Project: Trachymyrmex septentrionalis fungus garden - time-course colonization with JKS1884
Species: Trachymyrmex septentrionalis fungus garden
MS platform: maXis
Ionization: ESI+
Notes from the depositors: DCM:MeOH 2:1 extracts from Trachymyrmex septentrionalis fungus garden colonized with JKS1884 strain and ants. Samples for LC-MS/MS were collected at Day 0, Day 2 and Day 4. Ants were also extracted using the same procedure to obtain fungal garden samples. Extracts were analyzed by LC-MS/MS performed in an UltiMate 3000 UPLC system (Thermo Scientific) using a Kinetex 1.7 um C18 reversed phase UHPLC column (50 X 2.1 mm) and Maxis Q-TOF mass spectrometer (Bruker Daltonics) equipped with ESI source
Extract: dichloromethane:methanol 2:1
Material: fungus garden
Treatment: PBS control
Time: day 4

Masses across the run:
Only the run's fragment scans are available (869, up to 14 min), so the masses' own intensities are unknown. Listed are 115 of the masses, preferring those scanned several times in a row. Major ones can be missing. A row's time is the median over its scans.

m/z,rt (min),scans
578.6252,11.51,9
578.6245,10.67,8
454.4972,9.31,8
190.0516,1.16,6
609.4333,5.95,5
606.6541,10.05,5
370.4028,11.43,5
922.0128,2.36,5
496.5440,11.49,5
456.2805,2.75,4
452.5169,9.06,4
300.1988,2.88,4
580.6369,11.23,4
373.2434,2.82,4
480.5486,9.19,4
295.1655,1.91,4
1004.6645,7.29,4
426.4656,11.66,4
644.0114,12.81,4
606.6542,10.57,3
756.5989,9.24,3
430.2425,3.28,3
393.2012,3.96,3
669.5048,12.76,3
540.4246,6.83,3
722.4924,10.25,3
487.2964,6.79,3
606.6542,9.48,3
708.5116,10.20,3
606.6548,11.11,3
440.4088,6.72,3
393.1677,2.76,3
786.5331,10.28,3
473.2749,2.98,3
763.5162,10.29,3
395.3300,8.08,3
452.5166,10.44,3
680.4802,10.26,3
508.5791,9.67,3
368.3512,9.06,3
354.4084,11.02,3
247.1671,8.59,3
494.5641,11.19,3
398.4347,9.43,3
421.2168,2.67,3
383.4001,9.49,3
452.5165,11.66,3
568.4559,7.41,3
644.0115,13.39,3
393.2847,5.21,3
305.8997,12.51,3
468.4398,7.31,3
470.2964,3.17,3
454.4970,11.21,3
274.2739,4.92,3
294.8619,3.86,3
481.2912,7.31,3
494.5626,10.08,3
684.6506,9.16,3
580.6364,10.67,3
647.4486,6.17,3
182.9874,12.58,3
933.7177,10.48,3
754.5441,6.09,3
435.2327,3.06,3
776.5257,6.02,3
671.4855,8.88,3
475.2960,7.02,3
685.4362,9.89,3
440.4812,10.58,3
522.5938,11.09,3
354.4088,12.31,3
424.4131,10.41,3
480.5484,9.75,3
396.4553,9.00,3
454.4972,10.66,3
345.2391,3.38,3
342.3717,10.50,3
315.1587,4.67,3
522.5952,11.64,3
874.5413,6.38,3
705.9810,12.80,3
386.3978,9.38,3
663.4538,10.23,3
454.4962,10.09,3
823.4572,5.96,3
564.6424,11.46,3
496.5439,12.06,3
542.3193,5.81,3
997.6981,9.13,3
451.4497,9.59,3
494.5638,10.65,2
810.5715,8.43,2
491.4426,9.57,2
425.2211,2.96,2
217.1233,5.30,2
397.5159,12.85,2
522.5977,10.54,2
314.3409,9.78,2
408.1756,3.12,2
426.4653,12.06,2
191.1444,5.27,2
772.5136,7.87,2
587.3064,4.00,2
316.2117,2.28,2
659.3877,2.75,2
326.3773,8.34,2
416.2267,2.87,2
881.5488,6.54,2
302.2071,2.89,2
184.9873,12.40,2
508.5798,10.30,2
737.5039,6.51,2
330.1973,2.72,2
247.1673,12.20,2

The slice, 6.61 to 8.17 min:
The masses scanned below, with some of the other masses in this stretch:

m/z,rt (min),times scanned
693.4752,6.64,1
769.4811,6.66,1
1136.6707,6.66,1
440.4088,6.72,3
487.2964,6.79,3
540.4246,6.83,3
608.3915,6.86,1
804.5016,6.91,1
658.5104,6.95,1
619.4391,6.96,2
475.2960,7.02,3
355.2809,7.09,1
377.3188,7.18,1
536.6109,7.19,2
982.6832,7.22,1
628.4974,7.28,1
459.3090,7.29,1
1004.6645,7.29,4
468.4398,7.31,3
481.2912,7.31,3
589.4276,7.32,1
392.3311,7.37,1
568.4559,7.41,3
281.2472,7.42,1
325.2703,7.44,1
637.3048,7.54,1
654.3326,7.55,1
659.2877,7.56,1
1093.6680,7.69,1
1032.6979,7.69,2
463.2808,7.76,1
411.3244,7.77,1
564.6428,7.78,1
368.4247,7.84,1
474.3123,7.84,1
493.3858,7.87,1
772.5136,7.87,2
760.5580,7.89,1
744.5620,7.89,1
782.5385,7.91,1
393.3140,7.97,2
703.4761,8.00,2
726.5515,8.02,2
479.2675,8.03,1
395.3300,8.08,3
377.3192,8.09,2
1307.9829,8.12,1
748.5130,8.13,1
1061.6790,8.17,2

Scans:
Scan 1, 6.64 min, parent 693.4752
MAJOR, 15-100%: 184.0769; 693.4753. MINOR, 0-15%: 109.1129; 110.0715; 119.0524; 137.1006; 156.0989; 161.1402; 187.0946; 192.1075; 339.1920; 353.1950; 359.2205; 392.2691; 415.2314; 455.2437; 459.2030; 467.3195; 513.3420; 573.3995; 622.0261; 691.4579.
Small ions: 161.1402 C6H17N4O+, 110.0715 C5H8N3+. Often a marker: 110.0715 (histidine immonium); isomers are possible.

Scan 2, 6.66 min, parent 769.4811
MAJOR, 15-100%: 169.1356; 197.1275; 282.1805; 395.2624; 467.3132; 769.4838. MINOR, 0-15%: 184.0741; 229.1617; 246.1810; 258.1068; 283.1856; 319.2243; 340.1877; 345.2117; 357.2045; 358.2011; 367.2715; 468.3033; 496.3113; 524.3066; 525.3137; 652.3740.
Ion formula probably C36H65N8O10+. (p = 0.60)

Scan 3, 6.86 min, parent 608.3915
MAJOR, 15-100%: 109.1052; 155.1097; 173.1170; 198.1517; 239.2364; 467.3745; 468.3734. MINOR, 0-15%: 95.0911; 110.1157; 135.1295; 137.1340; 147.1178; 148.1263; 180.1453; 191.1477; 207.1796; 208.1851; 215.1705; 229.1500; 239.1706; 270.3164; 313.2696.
Neutral losses: C2H8NO4P to 467.3745. Likely the lipid PE 25:1;O (C30H58NO9P, [M+H]+). (p = 0.79)

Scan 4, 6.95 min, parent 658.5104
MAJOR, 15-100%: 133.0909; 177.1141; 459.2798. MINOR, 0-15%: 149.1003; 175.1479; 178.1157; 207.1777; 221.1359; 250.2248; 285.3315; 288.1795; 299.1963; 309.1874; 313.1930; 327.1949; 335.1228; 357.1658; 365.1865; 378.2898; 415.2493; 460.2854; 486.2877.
Ion formula probably C33H72NO11+. A better scan would help confirm this. Much of the strong signal is not assigned to this ion.

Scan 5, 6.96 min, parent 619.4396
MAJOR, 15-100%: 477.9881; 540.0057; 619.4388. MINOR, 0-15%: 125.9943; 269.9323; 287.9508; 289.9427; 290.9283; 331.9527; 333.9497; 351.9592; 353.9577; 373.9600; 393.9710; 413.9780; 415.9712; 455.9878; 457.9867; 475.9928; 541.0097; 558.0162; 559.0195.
Ion formula probably C31H64NaO10+. This ion alone may not settle the call.

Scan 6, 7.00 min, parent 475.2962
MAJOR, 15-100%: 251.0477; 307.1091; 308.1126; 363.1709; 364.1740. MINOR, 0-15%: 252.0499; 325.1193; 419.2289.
[M+H]+ of C28H43O4P; best candidate, uncertain: bis(2,4-ditert-butylphenyl) hydrogen phosphate, CC(C)(C)c1ccc(OP(=O)(O)Oc2ccc(C(C)(C)C)cc2C(C)(C)C)c(C(C)(C)C)c1. (p = 0.63). Class: Organic phosphoric acids and derivatives. A better scan would help confirm this.
Chance of each structure for C28H43O4P [M+H]+:
- 63% bis(2,4-ditert-butylphenyl) hydrogen phosphate, CC(C)(C)c1ccc(OP(=O)(O)Oc2ccc(C(C)(C)C)cc2C(C)(C)C)c(C(C)(C)C)c1
- 37% other

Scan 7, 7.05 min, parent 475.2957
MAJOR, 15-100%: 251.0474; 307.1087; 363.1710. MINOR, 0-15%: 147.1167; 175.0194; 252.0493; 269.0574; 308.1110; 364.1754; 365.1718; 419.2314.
Composition C28H44O4P+; not identified further. A better scan would help confirm this.

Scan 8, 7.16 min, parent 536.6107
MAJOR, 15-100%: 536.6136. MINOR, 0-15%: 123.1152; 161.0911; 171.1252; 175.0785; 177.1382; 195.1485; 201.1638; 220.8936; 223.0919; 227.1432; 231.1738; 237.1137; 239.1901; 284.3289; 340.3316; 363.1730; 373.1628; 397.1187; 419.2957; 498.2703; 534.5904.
Composition C37H78N+; not identified further. A better scan would help confirm this.

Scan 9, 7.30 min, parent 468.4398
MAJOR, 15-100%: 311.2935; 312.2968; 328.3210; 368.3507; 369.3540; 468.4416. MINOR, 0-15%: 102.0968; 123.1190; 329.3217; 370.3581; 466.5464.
Composition C29H58NO3+; not identified further. A better scan would help confirm this.

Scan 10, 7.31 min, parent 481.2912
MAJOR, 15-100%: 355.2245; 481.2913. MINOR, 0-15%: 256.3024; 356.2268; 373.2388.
Likely formula C28H42O5 ([M+Na]+, ion C28H42NaO5+). (p = 0.82) Class: Prenol lipids.

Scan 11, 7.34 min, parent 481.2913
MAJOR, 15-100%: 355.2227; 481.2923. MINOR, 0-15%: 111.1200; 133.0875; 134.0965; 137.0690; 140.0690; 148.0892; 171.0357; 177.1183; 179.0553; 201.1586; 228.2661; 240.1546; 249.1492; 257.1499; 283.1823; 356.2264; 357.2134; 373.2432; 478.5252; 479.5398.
Ion formula probably C28H42NaO5+. A better scan would help confirm this.

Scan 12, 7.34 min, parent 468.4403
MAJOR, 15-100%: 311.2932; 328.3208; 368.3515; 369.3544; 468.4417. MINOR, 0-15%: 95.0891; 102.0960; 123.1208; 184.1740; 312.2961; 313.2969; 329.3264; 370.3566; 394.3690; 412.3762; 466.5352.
Composition C29H58NO3+; not identified further. A better scan would help confirm this.

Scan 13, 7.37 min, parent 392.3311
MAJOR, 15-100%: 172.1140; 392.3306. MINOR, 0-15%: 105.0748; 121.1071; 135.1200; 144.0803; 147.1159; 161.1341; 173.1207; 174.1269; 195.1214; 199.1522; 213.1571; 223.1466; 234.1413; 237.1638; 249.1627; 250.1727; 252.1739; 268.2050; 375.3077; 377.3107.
Neutral losses: NH3 to 375.3077. Small ions: 172.1140 C12H14N+, 161.1341 C12H17+. Tentative formulas, best first: C28H42N+ 0.76.

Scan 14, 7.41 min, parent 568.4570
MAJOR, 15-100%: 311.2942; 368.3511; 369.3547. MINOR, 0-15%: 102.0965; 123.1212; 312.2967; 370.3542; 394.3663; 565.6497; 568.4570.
Ion formula probably C33H62NO6+. A better scan would help confirm this.

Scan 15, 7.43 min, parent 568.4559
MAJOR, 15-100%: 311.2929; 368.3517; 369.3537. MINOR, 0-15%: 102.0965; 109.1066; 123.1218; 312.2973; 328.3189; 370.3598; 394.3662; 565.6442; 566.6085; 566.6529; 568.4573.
Ion formula probably C33H62NO6+. A better scan would help confirm this.

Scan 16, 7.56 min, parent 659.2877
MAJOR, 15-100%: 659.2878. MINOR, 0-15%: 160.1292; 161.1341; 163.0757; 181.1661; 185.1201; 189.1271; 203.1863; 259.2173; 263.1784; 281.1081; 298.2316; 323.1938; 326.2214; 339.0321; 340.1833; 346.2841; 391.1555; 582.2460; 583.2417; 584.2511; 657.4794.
[M+Na]+ of C33H50O8P2; best candidate, uncertain: CC(C)(C)c1ccc(OP2(=O)OCC3(CO2)COP(=O)(Oc2ccc(C(C)(C)C)cc2C(C)(C)C)OC3)c(C(C)(C)C)c1. This ion alone may not settle the call. (p = 0.52)

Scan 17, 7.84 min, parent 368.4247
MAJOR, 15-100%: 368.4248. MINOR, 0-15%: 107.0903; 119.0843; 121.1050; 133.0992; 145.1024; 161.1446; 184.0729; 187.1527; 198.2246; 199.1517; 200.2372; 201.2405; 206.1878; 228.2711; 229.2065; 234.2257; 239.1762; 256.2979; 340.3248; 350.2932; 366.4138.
Composition C25H54N+; not identified further.

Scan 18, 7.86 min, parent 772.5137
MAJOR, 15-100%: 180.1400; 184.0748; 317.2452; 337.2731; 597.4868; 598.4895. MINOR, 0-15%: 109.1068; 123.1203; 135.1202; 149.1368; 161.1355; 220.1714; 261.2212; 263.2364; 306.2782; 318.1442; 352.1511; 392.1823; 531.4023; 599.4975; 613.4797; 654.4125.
Likely the lipid PS 35:3 (C41H74NO10P, [M+H]+). (p = 0.86)

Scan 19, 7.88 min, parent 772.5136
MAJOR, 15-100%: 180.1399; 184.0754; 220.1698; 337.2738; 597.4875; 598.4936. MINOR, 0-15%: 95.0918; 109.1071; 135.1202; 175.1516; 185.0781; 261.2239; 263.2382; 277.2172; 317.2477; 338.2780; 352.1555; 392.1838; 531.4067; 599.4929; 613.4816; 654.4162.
Ion formula probably C41H75NO10P+. (p = 0.86)

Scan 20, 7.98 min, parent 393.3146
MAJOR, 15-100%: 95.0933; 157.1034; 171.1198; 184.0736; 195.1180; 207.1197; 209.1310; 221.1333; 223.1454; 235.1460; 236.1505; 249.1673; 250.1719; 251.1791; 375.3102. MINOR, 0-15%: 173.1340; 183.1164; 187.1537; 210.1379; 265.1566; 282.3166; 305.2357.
Ion formula probably C28H41O+. This ion alone may not settle the call.

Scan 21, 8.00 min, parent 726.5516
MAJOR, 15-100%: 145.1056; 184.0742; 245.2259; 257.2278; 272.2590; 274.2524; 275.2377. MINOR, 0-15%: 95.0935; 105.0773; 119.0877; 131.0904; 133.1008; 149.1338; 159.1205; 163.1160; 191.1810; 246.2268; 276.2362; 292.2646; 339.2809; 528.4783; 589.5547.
Likely the lipid HexCer 35:3;O3 (C41H75NO9, [M+H]+). (p = 0.76)

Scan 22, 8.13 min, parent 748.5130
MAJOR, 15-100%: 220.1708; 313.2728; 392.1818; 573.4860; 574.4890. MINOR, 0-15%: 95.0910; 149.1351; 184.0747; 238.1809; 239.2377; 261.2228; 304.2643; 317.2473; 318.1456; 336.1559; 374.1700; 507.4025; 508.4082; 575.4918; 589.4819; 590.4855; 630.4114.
Likely formula C39H74NO10P ([M+H]+, ion C39H75NO10P+). (p = 0.79) Class: Glycerophospholipids.

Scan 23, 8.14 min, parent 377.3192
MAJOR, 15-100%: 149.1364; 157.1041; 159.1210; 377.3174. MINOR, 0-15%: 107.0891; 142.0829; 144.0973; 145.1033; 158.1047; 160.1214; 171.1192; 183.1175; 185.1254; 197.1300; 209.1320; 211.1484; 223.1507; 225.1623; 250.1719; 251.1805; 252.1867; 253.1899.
Composition C28H41+; not identified further. A better scan would help confirm this. Much of the strong signal is not assigned to this ion.

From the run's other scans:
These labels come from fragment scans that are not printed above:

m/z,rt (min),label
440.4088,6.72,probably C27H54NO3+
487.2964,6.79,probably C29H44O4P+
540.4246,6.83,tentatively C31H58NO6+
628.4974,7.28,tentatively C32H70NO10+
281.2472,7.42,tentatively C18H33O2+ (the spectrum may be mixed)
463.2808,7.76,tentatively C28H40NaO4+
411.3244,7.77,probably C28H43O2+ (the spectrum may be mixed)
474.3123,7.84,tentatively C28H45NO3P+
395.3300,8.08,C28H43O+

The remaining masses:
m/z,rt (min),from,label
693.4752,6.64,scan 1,unlabelled
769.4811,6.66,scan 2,tentatively C36H65N8O10+
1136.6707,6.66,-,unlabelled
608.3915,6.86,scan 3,"likely PE 25:1;O, C30H58NO9P [M+H]+"
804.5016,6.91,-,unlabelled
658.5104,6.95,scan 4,tentatively C33H72NO11+ (the spectrum may be mixed)
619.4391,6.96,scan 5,tentatively C31H64NaO10+
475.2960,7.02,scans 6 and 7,"tentatively bis(2,4-ditert-butylphenyl) hydrogen phosphate, C28H43O4P [M+H]+, usually a lab contaminant"
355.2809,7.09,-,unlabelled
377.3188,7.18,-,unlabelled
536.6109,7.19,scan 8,probably C37H78N+
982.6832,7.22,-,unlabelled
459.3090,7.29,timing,probably [M+H]+ of the molecule that gives 481.2912 (C28H42O5)
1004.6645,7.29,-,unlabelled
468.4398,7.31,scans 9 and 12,probably C29H58NO3+
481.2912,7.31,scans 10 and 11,probably C28H42O5 [M+Na]+
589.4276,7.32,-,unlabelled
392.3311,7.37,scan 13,unlabelled
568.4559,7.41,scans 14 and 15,tentatively C33H62NO6+
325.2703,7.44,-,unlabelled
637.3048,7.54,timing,"probably [M+H]+ of the molecule that gives 659.2877 (C33H50O8P2), usually a lab contaminant"
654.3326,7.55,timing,"probably [M+NH4]+ of the molecule that gives 659.2877 (C33H50O8P2), usually a lab contaminant"
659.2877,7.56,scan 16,"tentatively CC(C)(C)c1ccc(OP2(=O)OCC3(CO2)COP(=O)(Oc2ccc(C(C)(C)C)cc2C(C)(C)C)OC3)c(C(C)(C)C)c1, C33H50O8P2 [M+Na]+, usually a lab contaminant"
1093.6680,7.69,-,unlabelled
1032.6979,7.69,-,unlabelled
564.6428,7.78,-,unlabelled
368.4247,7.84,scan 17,probably C25H54N+
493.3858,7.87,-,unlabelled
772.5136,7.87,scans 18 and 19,"likely PS 35:3, C41H74NO10P [M+H]+"
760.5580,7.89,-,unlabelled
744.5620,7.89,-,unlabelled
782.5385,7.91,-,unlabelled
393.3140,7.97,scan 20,tentatively C28H41O+
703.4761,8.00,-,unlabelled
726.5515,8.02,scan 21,"likely HexCer 35:3;O3, C41H75NO9 [M+H]+"
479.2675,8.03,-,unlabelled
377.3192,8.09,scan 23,probably C28H41+ (the spectrum may be mixed)
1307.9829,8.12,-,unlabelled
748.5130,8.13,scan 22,probably C39H74NO10P [M+H]+
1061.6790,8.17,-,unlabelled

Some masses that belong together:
- At 7.31 min, 2 masses probably come from one molecule, C28H42O5: 481.2912 [M+Na]+ and 459.3090 [M+H]+.
- At 7.56 min, 3 masses probably come from one molecule, tentatively CC(C)(C)c1ccc(OP2(=O)OCC3(CO2)COP(=O)(Oc2ccc(C(C)(C)C)cc2C(C)(C)C)OC3)c(C(C)(C)C)c1 (C33H50O8P2), usually a lab contaminant: 659.2877 [M+Na]+, 637.3048 [M+H]+ and 654.3326 [M+NH4]+.